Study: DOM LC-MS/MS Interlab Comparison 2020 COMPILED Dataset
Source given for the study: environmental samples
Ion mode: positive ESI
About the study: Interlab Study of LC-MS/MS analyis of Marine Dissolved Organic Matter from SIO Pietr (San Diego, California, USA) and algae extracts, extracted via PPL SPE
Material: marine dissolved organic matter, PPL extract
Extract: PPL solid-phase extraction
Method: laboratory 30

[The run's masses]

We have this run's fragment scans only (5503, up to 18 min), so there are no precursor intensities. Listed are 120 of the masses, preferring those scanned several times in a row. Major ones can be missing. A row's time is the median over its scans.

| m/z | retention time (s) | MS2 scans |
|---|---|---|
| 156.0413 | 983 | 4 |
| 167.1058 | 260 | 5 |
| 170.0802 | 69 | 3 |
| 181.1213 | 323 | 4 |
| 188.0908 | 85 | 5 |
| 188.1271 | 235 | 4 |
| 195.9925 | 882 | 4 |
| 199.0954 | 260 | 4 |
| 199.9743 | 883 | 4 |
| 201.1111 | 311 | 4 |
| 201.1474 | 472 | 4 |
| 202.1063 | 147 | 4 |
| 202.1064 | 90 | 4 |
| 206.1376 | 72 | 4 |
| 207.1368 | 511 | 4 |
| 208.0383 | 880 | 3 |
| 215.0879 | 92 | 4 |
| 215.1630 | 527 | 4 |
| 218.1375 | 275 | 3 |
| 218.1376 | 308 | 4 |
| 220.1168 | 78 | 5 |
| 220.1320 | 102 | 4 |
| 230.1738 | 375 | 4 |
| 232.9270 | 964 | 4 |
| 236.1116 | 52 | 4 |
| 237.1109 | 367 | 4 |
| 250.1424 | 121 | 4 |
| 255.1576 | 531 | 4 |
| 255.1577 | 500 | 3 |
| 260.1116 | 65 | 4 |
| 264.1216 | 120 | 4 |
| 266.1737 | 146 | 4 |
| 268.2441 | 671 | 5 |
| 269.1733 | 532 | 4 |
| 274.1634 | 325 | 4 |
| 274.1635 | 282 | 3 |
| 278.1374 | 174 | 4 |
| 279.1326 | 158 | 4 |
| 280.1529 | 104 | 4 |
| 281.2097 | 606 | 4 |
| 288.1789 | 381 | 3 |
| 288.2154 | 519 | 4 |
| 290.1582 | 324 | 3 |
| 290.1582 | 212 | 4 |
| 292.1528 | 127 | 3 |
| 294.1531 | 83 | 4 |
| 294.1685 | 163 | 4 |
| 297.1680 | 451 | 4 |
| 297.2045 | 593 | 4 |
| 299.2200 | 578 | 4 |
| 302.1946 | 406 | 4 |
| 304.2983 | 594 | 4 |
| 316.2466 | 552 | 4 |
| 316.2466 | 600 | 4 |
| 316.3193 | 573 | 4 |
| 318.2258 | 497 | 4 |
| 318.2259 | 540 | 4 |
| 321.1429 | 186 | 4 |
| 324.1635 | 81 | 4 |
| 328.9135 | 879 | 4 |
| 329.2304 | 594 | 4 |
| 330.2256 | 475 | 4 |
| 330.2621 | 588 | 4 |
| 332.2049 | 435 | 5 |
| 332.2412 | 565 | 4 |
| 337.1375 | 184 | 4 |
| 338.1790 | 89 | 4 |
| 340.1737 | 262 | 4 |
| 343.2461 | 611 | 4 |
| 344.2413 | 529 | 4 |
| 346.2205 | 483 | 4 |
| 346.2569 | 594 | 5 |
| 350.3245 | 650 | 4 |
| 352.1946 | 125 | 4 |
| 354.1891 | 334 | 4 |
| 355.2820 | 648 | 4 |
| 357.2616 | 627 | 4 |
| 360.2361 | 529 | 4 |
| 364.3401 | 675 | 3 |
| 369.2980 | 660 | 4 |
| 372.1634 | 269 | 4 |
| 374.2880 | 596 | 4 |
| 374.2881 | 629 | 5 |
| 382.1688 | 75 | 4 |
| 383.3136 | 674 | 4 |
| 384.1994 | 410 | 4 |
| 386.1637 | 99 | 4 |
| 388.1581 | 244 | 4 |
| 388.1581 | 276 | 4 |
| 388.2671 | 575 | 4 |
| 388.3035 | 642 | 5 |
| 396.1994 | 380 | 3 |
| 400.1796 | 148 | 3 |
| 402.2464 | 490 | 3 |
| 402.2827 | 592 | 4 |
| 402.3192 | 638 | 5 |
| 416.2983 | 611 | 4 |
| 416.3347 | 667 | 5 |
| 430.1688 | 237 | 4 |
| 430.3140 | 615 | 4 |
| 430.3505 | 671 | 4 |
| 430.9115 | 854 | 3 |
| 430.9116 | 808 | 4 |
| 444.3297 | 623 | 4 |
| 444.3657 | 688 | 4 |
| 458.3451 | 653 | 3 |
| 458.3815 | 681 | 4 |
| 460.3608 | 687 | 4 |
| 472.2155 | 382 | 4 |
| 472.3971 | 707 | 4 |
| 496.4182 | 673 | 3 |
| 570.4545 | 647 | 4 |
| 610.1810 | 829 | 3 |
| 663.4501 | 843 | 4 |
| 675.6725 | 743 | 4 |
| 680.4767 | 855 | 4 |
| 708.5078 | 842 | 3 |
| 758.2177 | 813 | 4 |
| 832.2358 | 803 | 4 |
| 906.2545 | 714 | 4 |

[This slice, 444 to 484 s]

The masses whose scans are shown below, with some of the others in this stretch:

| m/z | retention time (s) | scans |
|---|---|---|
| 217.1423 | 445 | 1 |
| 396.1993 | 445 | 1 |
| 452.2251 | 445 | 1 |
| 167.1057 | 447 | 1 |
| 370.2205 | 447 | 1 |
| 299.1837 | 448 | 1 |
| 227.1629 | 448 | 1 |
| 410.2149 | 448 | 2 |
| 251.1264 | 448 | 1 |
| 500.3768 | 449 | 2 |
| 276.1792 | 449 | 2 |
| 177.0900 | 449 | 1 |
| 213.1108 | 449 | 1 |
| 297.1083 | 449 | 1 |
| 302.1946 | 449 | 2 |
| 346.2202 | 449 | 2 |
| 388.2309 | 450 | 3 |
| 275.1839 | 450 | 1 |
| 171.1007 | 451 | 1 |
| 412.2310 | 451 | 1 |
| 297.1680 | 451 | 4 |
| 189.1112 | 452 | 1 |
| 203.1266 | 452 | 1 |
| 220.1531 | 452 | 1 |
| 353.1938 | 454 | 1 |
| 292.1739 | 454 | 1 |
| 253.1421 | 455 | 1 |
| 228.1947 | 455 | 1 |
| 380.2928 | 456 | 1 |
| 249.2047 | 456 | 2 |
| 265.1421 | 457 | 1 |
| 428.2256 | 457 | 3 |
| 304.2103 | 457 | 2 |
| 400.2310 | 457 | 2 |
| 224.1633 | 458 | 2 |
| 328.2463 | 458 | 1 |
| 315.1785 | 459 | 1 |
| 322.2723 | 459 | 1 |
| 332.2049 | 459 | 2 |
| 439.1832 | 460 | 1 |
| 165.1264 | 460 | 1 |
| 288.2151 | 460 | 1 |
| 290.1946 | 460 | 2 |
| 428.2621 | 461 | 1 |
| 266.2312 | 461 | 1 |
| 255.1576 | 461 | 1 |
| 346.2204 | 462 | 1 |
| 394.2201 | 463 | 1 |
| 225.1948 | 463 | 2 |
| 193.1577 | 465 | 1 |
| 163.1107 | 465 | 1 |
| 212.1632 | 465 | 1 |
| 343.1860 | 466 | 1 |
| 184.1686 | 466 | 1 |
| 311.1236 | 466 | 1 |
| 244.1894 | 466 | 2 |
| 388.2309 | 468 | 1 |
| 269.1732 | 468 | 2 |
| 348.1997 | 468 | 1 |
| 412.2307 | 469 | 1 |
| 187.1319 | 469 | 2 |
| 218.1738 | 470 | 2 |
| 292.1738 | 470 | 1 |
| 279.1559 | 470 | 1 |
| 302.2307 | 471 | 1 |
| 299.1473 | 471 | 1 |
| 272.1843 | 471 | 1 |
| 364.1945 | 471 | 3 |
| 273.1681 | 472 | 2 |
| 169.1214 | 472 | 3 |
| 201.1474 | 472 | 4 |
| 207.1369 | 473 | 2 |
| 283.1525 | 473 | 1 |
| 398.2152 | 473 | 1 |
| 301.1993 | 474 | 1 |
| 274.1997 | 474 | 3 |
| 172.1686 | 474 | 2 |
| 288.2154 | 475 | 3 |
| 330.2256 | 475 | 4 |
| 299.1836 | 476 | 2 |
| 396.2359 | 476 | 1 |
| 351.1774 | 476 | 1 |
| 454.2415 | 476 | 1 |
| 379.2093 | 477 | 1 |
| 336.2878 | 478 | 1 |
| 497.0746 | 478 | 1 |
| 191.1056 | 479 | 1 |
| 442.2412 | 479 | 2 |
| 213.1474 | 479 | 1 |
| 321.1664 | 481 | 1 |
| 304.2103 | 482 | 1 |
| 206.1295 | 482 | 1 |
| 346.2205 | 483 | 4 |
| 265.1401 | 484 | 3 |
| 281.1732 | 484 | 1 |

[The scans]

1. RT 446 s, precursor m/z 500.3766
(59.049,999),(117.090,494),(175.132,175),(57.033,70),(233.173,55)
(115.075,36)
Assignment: Likely PPG (8), CC(O)COC(C)COC(C)COC(C)COC(C)COC(C)COC(C)COC(C)CO (C24H50O9, [M+NH4]+). Class: Organooxygen compounds.
Annotated peaks:
57.033 C3H5O+
59.049 C3H7O+
117.090 C6H13O2+
175.132 C9H19O3+
233.173 C12H25O4+
Ranked candidates for C24H50O9 [M+NH4]+:
PPG (8), CC(O)COC(C)COC(C)COC(C)COC(C)COC(C)COC(C)COC(C)CO: 72%
CC(O)COC(C)COC(C)COC(C)COCC(C)OCC(C)OCC(C)OCC(C)O: 6%
other: 22%

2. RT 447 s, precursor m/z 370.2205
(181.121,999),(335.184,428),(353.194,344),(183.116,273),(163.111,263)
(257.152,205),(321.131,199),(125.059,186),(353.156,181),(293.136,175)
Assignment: C19H32NO6+; most likely C19H28O6 as [M+NH4]+. No structure assigned.
Annotated peaks:
125.059 C7H9O2+
163.111 C11H15O+
181.121 C11H17O2+
183.116 C14H15+
257.152 C17H21O2+
293.136 C16H21O5+
335.184 C19H27O5+
353.194 C19H29O6+

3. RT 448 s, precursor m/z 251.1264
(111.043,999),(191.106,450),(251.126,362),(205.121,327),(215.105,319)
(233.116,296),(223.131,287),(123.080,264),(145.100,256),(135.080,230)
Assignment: The ion is C14H19O4+.
Annotated peaks:
111.043 C6H7O2+
123.080 C8H11O+
135.080 C9H11O+
145.100 C11H13+
191.106 C12H15O2+
205.121 C13H17O2+
215.105 C14H15O2+
223.131 C13H19O3+
233.116 C14H17O3+
251.126 C14H19O4+ precursor

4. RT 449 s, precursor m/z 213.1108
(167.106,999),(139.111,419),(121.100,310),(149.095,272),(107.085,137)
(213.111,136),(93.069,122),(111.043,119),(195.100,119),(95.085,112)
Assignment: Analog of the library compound (CC(C(=O)O)=C1CCC2(C)CCC(O)C(C)C2C1=O); mass difference -54.0470, -C4H6. (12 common, 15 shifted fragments) Formula C11H16O4, [M+H]+. The scaffold is a hypothesis.
Annotated peaks:
93.069 C7H9+
95.085 C7H11+
107.085 C8H11+
121.100 C9H13+
139.111 C9H15O+
149.095 C10H13O+
167.106 C10H15O2+
195.100 C11H15O3+
213.111 C11H17O4+ precursor

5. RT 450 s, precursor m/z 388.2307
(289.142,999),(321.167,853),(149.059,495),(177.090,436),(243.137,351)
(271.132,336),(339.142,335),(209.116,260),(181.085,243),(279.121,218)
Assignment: C19H34NO7+; most likely C19H30O7 as [M+NH4]+. No structure assigned.
Annotated peaks:
149.059 C9H9O2+
177.090 C11H13O2+
181.085 C10H13O3+
209.116 C12H17O3+
243.137 C16H19O2+
271.132 C17H19O3+
289.142 C17H21O4+
321.167 C18H25O5+

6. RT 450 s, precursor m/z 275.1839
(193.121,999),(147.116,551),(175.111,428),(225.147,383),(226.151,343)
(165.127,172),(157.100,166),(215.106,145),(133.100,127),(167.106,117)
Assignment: C14H27O5+; most likely C14H26O5 as [M+H]+. No structure assigned.
Annotated peaks:
133.100 C10H13+
147.116 C11H15+
157.100 C12H13+
165.127 C11H17O+
175.111 C12H15O+
193.121 C12H17O2+
225.147 C13H21O3+

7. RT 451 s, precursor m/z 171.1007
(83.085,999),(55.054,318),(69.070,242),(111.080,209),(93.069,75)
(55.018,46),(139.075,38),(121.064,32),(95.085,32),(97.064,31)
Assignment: The ion is C9H15O3+.
Annotated peaks:
55.018 C3H3O+
55.054 C4H7+
69.070 C5H9+
83.085 C6H11+
93.069 C7H9+
111.080 C7H11O+

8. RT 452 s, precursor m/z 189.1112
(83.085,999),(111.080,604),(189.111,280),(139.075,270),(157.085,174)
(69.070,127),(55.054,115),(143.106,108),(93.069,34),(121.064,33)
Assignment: The ion is C9H17O4+. May be an in-source fragment.
Annotated peaks:
55.054 C4H7+
69.070 C5H9+
83.085 C6H11+
111.080 C7H11O+
139.075 C8H11O2+
143.106 C8H15O2+
157.085 C8H13O3+
189.111 C9H17O4+ precursor

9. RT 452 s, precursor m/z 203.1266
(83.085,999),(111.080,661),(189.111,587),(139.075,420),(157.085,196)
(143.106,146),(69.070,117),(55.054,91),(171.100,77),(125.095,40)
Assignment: C10H19O4+; most likely C10H18O4 as [M+H]+. No structure assigned. Class: Fatty Acyls.
Annotated peaks:
55.054 C4H7+
69.070 C5H9+
83.085 C6H11+
111.080 C7H11O+
125.095 C8H13O+
139.075 C8H11O2+
143.106 C8H15O2+
157.085 C8H13O3+
171.100 C9H15O3+
189.111 C9H17O4+
Ranked candidates for C10H18O4 [M+H]+:
8-ethoxy-8-oxooctanoic acid, CCOC(=O)CCCCCCC(=O)O: 18%
Dimethyl suberate, COC(=O)CCCCCCC(=O)OC: 13%
Sebacic acid, O=C(O)CCCCCCCCC(=O)O: 9%
COC(=O)CCCCCCCC(=O)O: 8%
other: 52%

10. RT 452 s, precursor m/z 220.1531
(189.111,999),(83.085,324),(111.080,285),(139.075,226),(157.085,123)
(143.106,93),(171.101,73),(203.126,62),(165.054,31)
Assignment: Comes out with scan 9, and together they fit one molecule, C10H18O4, as [M+H]+ there and [M+NH4]+ here. The ion is then C10H22NO4+.
Annotated peaks:
83.085 C6H11+
111.080 C7H11O+
139.075 C8H11O2+
143.106 C8H15O2+
157.085 C8H13O3+
171.101 C9H15O3+
189.111 C9H17O4+
203.126 C10H19O4+
Ranked candidates for C10H18O4 [M+NH4]+:
Dimethyl suberate, COC(=O)CCCCCCC(=O)OC: 25%
COC(=O)CCCCCCCC(=O)O: 4%
Sebacic acid, O=C(O)CCCCCCCCC(=O)O: 3%
other: 68%

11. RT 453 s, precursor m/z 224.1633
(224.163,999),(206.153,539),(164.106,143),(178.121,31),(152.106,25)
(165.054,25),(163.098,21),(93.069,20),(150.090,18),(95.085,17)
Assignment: C13H22NO2+; most likely C13H21NO2 as [M+H]+. No structure assigned.
Annotated peaks:
152.106 C9H14NO+
164.106 C10H14NO+
178.121 C11H16NO+
206.153 C13H20NO+
224.163 C13H22NO2+ precursor

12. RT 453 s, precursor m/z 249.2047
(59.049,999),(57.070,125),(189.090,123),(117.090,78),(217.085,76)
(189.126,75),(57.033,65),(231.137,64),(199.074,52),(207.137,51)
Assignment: C13H29O4+; most likely C13H28O4 as [M+H]+. No structure assigned. Class: Organooxygen compounds.
Annotated peaks:
57.033 C3H5O+
57.070 C4H9+
59.049 C3H7O+
117.090 C6H13O2+

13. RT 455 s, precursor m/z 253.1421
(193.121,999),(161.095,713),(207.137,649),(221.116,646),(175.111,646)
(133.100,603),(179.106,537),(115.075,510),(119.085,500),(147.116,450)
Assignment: The ion is C14H21O4+.
Annotated peaks:
115.075 C6H11O2+
119.085 C9H11+
133.100 C10H13+
147.116 C11H15+
161.095 C11H13O+
175.111 C12H15O+
179.106 C11H15O2+
193.121 C12H17O2+
207.137 C13H19O2+
221.116 C13H17O3+

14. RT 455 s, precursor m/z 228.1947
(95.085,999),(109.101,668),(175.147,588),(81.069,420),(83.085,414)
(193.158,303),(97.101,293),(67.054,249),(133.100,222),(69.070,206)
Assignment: The ion is C13H26NO2+. Class: Fatty Acyls.
Annotated peaks:
67.054 C5H7+
69.070 C5H9+
81.069 C6H9+
83.085 C6H11+
95.085 C7H11+
97.101 C7H13+
109.101 C8H13+
133.100 C10H13+
175.147 C13H19+
193.158 C13H21O+

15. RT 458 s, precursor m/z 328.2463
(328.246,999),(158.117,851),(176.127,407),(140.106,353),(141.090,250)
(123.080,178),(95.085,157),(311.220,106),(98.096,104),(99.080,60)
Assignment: [M+H]+ of C18H33NO4; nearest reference CC(C)CC1NC(=O)CCCCCCCC(C)OC(=O)CC1O, or a close isomer.
Annotated peaks:
123.080 C8H11O+
140.106 C8H14NO+
158.117 C8H16NO2+
176.127 C8H18NO3+
328.246 C18H34NO4+ precursor

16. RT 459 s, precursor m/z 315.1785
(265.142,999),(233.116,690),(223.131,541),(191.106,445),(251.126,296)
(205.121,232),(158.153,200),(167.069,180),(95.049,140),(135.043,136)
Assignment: C16H27O6+; most likely C16H26O6 as [M+H]+. No structure assigned.
Annotated peaks:
95.049 C6H7O+
135.043 C8H7O2+
167.069 C9H11O3+
205.121 C13H17O2+
223.131 C13H19O3+
233.116 C14H17O3+
251.126 C14H19O4+
265.142 C15H21O4+

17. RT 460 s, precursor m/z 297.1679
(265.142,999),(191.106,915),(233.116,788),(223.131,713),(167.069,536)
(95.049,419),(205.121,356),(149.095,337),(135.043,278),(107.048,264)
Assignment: The ion is C16H25O5+.
Annotated peaks:
95.049 C6H7O+
107.048 C7H7O+
135.043 C8H7O2+
149.095 C10H13O+
167.069 C9H11O3+
191.106 C12H15O2+
205.121 C13H17O2+
223.131 C13H19O3+
233.116 C14H17O3+
265.142 C15H21O4+

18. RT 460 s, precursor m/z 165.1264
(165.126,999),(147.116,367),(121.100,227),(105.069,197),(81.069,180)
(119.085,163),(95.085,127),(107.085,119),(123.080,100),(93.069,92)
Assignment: The ion is C11H17O+. Class: Organooxygen compounds.
Annotated peaks:
81.069 C6H9+
93.069 C7H9+
95.085 C7H11+
105.069 C8H9+
107.085 C8H11+
119.085 C9H11+
121.100 C9H13+
123.080 C8H11O+
147.116 C11H15+
165.126 C11H17O+ precursor

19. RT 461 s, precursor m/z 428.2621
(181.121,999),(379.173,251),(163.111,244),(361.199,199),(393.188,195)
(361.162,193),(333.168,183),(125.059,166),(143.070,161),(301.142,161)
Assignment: C22H38NO7+; most likely C22H34O7 as [M+NH4]+. No structure assigned.
Annotated peaks:
125.059 C7H9O2+
143.070 C7H11O3+
163.111 C11H15O+
181.121 C11H17O2+
333.168 C19H25O5+
361.199 C21H29O5+

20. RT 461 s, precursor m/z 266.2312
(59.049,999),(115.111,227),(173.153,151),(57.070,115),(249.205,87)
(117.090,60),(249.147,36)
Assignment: Appears at about the same time as scan 12, and the two masses fit one molecule, C13H28O4, as [M+H]+ there and [M+NH4]+ here. Tentatively Tri(propylene glycol) butyl ether, CCCCOCC(C)OCC(C)OCC(C)O or a related isomer (C13H28O4, [M+NH4]+). Class: Organooxygen compounds.
Annotated peaks:
57.070 C4H9+
59.049 C3H7O+
115.111 C7H15O+
117.090 C6H13O2+
173.153 C10H21O2+
249.205 C13H29O4+
Ranked candidates for C13H28O4 [M+NH4]+:
Tri(propylene glycol) butyl ether, CCCCOCC(C)OCC(C)OCC(C)O: 37%
3-[3-(3-butoxypropoxy)propoxy]propan-1-ol, CCCCOCCCOCCCOCCCO: 14%
other: 49%

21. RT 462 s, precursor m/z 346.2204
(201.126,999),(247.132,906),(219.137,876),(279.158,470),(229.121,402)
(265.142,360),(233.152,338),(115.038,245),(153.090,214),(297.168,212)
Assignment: The ion is C17H32NO6+.
Annotated peaks:
115.038 C5H7O3+
153.090 C9H13O2+
201.126 C14H17O+
219.137 C14H19O2+
229.121 C15H17O2+
233.152 C15H21O2+
247.132 C15H19O3+
265.142 C15H21O4+
279.158 C16H23O4+
297.168 C16H25O5+

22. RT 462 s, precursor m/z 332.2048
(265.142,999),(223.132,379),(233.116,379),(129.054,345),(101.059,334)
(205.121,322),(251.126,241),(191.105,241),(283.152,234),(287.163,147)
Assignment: Elutes with scan 16, and together they fit one molecule, C16H26O6, as [M+H]+ there and [M+NH4]+ here. That would make the ion C16H30NO6+.
Annotated peaks:
101.059 C5H9O2+
129.054 C6H9O3+
205.121 C13H17O2+
223.132 C13H19O3+
233.116 C14H17O3+
251.126 C14H19O4+
265.142 C15H21O4+
283.152 C15H23O5+

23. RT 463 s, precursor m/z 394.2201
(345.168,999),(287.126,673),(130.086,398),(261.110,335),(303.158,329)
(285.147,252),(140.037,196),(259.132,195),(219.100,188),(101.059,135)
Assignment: The ion is C21H32NO6+.
Annotated peaks:
101.059 C5H9O2+
219.100 C13H15O3+
259.132 C16H19O3+
261.110 C15H17O4+
285.147 C18H21O3+
303.158 C18H23O4+
345.168 C20H25O5+

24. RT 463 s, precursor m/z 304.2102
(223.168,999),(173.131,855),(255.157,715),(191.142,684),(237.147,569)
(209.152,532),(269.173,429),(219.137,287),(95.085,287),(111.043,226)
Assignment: The ion is C15H30NO5+.
Annotated peaks:
95.085 C7H11+
111.043 C6H7O2+
173.131 C13H17+
191.142 C13H19O+
209.152 C13H21O2+
219.137 C14H19O2+
223.168 C14H23O2+
237.147 C14H21O3+
255.157 C14H23O4+
269.173 C15H25O4+

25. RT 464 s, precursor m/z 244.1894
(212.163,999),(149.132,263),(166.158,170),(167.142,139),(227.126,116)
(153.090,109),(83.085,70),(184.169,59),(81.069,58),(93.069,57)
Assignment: C13H26NO3+; most likely C13H25NO3 as [M+H]+. No structure assigned. Class: Fatty Acyls.
Annotated peaks:
81.069 C6H9+
83.085 C6H11+
93.069 C7H9+
149.132 C11H17+
166.158 C11H20N+
167.142 C11H19O+
184.169 C11H22NO+
212.163 C12H22NO2+

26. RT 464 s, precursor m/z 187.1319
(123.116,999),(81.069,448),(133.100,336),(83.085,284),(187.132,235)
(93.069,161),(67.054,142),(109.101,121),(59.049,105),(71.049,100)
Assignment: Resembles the [M+H]+ spectrum of 3-hydroxy-8-undecenoic acid (CCC=CCCCCC(O)CC(=O)O, m/z 201.1485); the precursor differs by -CH2. 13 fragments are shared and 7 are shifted. Formula C10H18O3, [M+H]+. Treat the relationship as a lead only.
Annotated peaks:
59.049 C3H7O+
67.054 C5H7+
71.049 C4H7O+
81.069 C6H9+
83.085 C6H11+
93.069 C7H9+
109.101 C8H13+
123.116 C9H15+
133.100 C10H13+
187.132 C10H19O3+ precursor

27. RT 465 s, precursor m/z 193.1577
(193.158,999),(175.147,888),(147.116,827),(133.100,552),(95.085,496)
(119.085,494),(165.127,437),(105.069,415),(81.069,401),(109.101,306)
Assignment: Level 3: related to the [M+H-2H2O]+ ion of 12-Hydroxy lauric acid, O=C(O)CCCCCCCCCCCO, with +C (+12.0000 Da). 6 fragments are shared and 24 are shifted. Ion formula C13H21O+. The formula is firmer than the structure.
Annotated peaks:
81.069 C6H9+
95.085 C7H11+
105.069 C8H9+
109.101 C8H13+
119.085 C9H11+
133.100 C10H13+
147.116 C11H15+
175.147 C13H19+
193.158 C13H21O+ precursor

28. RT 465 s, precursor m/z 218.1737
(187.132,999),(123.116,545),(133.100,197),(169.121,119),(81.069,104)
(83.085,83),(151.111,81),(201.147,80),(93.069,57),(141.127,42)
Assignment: The ion is C11H24NO3+. Class: Fatty Acyls.
Annotated peaks:
81.069 C6H9+
83.085 C6H11+
93.069 C7H9+
123.116 C9H15+
133.100 C10H13+
141.127 C9H17O+
151.111 C10H15O+
169.121 C10H17O2+
187.132 C10H19O3+
201.147 C11H21O3+

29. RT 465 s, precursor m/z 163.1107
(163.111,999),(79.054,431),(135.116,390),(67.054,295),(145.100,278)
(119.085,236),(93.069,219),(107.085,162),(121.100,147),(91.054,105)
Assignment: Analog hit: 3-(2-methylpropyl)-3a,4,5,6-tetrahydro-2-benzofuran-1(3h)-one | CC(C)CC1OC(=O)C2=CCCCC21 | [M+H-H2O]+ | delta -14.0157 | -CH2. (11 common, 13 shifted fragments) That gives C11H15O+. Treat the relationship as a lead only.
Annotated peaks:
67.054 C5H7+
79.054 C6H7+
91.054 C7H7+
93.069 C7H9+
107.085 C8H11+
119.085 C9H11+
121.100 C9H13+
135.116 C10H15+
145.100 C11H13+
163.111 C11H15O+ precursor

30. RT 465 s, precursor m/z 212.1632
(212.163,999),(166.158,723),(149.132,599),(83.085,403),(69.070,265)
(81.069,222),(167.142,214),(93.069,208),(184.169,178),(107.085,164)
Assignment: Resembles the [M+H-H2O]+ spectrum of Dodecanedioic acid (O=C(O)CCCCCCCCCCC(=O)O, m/z 213.1485); the precursor differs by +HN -O. (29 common, 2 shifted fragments) That gives C12H22NO2+. The formula is firmer than the structure.
Annotated peaks:
69.070 C5H9+
81.069 C6H9+
83.085 C6H11+
93.069 C7H9+
107.085 C8H11+
149.132 C11H17+
166.158 C11H20N+
167.142 C11H19O+
212.163 C12H22NO2+ precursor

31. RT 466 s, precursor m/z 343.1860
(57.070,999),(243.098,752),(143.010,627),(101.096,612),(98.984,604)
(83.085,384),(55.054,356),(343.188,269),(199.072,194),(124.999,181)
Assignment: C14H32O7P+; most likely C14H31O7P as [M+H]+. No structure assigned. Class: Organic phosphoric acids and derivatives.
Annotated peaks:
55.054 C4H7+
57.070 C4H9+
83.085 C6H11+
98.984 H4O4P+
101.096 C6H13O+
124.999 C2H6O4P+
143.010 C2H8O5P+
199.072 C6H16O5P+
243.098 C8H20O6P+
343.188 C14H32O7P+ precursor

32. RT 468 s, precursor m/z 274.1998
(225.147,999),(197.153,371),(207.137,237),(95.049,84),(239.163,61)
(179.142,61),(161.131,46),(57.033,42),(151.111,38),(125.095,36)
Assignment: The ion is C14H28NO4+.
Annotated peaks:
57.033 C3H5O+
95.049 C6H7O+
161.131 C12H17+
179.142 C12H19O+
197.153 C12H21O2+
207.137 C13H19O2+
225.147 C13H21O3+
239.163 C14H23O3+

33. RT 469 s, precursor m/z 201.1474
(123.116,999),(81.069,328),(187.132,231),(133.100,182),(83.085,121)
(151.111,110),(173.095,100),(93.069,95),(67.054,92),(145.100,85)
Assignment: C11H21O3+; most likely C11H20O3 as [M+H]+. No structure assigned.
Annotated peaks:
67.054 C5H7+
81.069 C6H9+
83.085 C6H11+
93.069 C7H9+
123.116 C9H15+
133.100 C10H13+
151.111 C10H15O+
187.132 C10H19O3+
Ranked candidates for C11H20O3 [M+H]+:
Methyl 9-oxodecanoate, COC(=O)CCCCCCCC(C)=O: 43%
methyl (2S,4S,6R)-2,4,6-trimethyl-7-oxoheptanoate, COC(=O)C(C)CC(C)CC(C)C=O: 5%
other: 52%

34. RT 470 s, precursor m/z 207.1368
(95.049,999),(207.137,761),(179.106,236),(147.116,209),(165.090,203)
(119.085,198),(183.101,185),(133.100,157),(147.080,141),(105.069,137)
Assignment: The ion is C13H19O2+.
Annotated peaks:
95.049 C6H7O+
105.069 C8H9+
119.085 C9H11+
133.100 C10H13+
147.080 C10H11O+
147.116 C11H15+
165.090 C10H13O2+
179.106 C11H15O2+
207.137 C13H19O2+ precursor

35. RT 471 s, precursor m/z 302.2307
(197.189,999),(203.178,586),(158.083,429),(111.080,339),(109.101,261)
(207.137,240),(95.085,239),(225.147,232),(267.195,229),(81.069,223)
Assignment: C16H32NO4+; most likely C16H28O4 as [M+NH4]+. No structure assigned.
Annotated peaks:
81.069 C6H9+
95.085 C7H11+
109.101 C8H13+
111.080 C7H11O+
197.189 C13H25O+
203.178 C15H23+
207.137 C13H19O2+
225.147 C13H21O3+
267.195 C16H27O3+

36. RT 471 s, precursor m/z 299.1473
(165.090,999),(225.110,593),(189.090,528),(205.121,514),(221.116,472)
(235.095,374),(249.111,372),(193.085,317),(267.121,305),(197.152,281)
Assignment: C15H23O6+; most likely C15H22O6 as [M+H]+. No structure assigned.
Annotated peaks:
165.090 C10H13O2+
189.090 C12H13O2+
193.085 C11H13O3+
197.152 C12H21O2+
205.121 C13H17O2+
221.116 C13H17O3+
225.110 C12H17O4+
235.095 C13H15O4+
249.111 C14H17O4+
267.121 C14H19O5+

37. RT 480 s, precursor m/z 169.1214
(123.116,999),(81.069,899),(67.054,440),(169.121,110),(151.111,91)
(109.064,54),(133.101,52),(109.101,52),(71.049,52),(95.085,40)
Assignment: The ion is C10H17O2+.
Annotated peaks:
67.054 C5H7+
71.049 C4H7O+
81.069 C6H9+
95.085 C7H11+
109.064 C7H9O+
109.101 C8H13+
123.116 C9H15+
133.101 C10H13+
151.111 C10H15O+
169.121 C10H17O2+ precursor

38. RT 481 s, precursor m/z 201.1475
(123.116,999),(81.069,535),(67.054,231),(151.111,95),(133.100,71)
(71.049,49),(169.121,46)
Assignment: C11H21O3+; most likely C11H20O3 as [M+H]+. No structure assigned.
Annotated peaks:
67.054 C5H7+
71.049 C4H7O+
81.069 C6H9+
123.116 C9H15+
133.100 C10H13+
151.111 C10H15O+
169.121 C10H17O2+

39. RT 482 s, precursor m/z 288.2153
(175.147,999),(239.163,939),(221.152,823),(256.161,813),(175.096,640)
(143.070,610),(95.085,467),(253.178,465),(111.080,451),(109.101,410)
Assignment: C15H30NO4+; most likely C15H26O4 as [M+NH4]+. No structure assigned.
Annotated peaks:
95.085 C7H11+
109.101 C8H13+
111.080 C7H11O+
143.070 C7H11O3+
175.096 C8H15O4+
175.147 C13H19+
221.152 C14H21O2+
239.163 C14H23O3+
253.178 C15H25O3+

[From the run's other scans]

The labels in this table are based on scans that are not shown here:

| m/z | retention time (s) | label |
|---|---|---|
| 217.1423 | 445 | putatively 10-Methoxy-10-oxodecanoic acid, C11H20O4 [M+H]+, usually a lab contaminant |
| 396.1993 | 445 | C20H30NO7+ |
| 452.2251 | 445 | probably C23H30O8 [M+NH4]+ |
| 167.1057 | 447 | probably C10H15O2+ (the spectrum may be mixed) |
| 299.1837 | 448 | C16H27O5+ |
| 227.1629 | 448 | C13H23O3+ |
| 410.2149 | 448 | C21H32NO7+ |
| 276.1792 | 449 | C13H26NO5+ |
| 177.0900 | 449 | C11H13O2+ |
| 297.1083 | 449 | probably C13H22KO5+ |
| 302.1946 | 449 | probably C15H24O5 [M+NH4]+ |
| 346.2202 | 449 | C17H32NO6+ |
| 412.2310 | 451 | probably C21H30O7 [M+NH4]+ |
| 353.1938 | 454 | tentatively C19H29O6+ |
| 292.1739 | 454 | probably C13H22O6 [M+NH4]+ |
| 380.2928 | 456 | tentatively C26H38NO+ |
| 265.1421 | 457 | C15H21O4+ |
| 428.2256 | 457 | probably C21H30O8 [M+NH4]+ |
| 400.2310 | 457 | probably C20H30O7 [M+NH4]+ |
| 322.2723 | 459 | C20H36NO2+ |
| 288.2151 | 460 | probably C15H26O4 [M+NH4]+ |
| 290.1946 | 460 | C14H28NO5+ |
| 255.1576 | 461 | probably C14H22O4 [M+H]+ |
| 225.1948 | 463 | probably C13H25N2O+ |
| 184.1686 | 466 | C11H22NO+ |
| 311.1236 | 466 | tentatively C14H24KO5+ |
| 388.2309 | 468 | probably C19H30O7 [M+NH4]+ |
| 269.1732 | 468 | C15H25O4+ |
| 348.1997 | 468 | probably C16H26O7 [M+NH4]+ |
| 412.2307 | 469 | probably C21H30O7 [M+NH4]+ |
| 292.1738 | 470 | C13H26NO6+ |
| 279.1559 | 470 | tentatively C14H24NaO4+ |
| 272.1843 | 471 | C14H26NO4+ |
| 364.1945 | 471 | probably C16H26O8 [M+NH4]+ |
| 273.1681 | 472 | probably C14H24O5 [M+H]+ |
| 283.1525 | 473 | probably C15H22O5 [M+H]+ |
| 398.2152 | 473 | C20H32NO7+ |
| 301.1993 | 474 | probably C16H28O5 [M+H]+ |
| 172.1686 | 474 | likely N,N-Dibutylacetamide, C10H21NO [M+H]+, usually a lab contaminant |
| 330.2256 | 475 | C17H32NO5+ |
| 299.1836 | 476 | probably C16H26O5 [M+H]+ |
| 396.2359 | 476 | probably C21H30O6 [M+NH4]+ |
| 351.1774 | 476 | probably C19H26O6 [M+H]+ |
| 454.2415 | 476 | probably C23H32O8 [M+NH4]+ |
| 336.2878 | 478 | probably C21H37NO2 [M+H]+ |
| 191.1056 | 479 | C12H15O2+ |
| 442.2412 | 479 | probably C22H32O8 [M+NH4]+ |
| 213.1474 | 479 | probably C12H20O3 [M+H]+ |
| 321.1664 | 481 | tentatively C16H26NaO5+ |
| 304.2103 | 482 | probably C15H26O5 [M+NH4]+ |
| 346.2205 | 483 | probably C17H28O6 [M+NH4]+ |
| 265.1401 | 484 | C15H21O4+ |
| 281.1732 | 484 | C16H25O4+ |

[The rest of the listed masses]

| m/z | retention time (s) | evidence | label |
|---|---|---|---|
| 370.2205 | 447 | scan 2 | probably C19H28O6 [M+NH4]+ |
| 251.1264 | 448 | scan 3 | C14H19O4+ |
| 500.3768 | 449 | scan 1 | likely PPG (8), C24H50O9 [M+NH4]+, usually a lab contaminant |
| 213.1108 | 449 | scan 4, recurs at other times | probably C11H16O4 [M+H]+ (perhaps background, or a peak's tail) |
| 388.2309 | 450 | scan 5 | probably C19H30O7 [M+NH4]+ |
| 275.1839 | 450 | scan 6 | probably C14H26O5 [M+H]+ |
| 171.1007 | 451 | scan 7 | C9H15O3+ |
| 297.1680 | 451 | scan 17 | C16H25O5+ |
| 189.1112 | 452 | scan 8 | C9H17O4+ |
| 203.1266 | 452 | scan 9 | probably C10H18O4 [M+H]+ |
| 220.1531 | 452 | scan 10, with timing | probably [M+NH4]+ of the molecule that gives 203.1266 (C10H18O4) |
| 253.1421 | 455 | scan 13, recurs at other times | C14H21O4+ (perhaps background, or a peak's tail) |
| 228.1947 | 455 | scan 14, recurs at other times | C13H26NO2+ (perhaps background, or a peak's tail) |
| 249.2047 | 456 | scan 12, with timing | probably [M+H]+ of the molecule that gives 266.2312 (tentatively Tri(propylene glycol) butyl ether or an isomer), usually a lab contaminant |
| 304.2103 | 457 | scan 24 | C15H30NO5+ |
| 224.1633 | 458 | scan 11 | probably C13H21NO2 [M+H]+ |
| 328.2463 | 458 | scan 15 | tentatively CC(C)CC1NC(=O)CCCCCCCC(C)OC(=O)CC1O or an isomer, C18H33NO4 [M+H]+ |
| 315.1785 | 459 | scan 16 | probably C16H26O6 [M+H]+ |
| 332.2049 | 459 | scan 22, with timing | probably [M+NH4]+ of the molecule that gives 315.1785 (C16H26O6) |
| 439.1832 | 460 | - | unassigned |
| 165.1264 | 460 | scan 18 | C11H17O+ |
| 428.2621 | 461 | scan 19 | probably C22H34O7 [M+NH4]+ |
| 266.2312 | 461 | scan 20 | tentatively Tri(propylene glycol) butyl ether or an isomer, C13H28O4 [M+NH4]+, usually a lab contaminant |
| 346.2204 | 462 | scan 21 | C17H32NO6+ |
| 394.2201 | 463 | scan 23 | C21H32NO6+ |
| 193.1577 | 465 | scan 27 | C13H21O+ |
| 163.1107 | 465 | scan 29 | C11H15O+ |
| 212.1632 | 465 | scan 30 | C12H22NO2+ |
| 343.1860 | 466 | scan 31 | probably C14H31O7P [M+H]+ |
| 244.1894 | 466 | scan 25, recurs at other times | probably C13H25NO3 [M+H]+ (perhaps background, or a peak's tail) |
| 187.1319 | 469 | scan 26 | probably C10H18O3 [M+H]+ |
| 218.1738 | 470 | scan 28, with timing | probably [M+NH4]+ of the molecule that gives 201.1474 (C11H20O3) |
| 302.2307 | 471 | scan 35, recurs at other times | probably C16H28O4 [M+NH4]+ (perhaps background, or a peak's tail) |
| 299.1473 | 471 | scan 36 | probably C15H22O6 [M+H]+ |
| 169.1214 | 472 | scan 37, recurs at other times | C10H17O2+ (perhaps background, or a peak's tail) |
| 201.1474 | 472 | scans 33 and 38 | probably C11H20O3 [M+H]+ |
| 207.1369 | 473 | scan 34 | C13H19O2+ |
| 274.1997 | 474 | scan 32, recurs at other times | C14H28NO4+ (perhaps background, or a peak's tail) |
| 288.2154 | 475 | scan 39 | probably C15H26O4 [M+NH4]+ |
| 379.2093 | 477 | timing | probably [M+H]+ of the molecule that gives 396.2359 (C21H30O6) |
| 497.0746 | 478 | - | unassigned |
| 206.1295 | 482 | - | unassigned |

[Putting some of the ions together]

- At 452 s, 2 masses probably come from one molecule, C10H18O4: 203.1266 [M+H]+ and 220.1531 [M+NH4]+.
- At 459 s, 2 masses probably come from one molecule, C16H26O6: 315.1785 [M+H]+ and 332.2049 [M+NH4]+.
- At 461 s, 2 masses probably come from one molecule, tentatively Tri(propylene glycol) butyl ether or an isomer (C13H28O4), usually a lab contaminant: 266.2312 [M+NH4]+ and 249.2047 [M+H]+.
- At 472 s, 2 masses probably come from one molecule, C11H20O3: 201.1474 [M+H]+ and 218.1738 [M+NH4]+.
- At 476 s, 2 masses probably come from one molecule, C21H30O6: 396.2359 [M+NH4]+ and 379.2093 [M+H]+.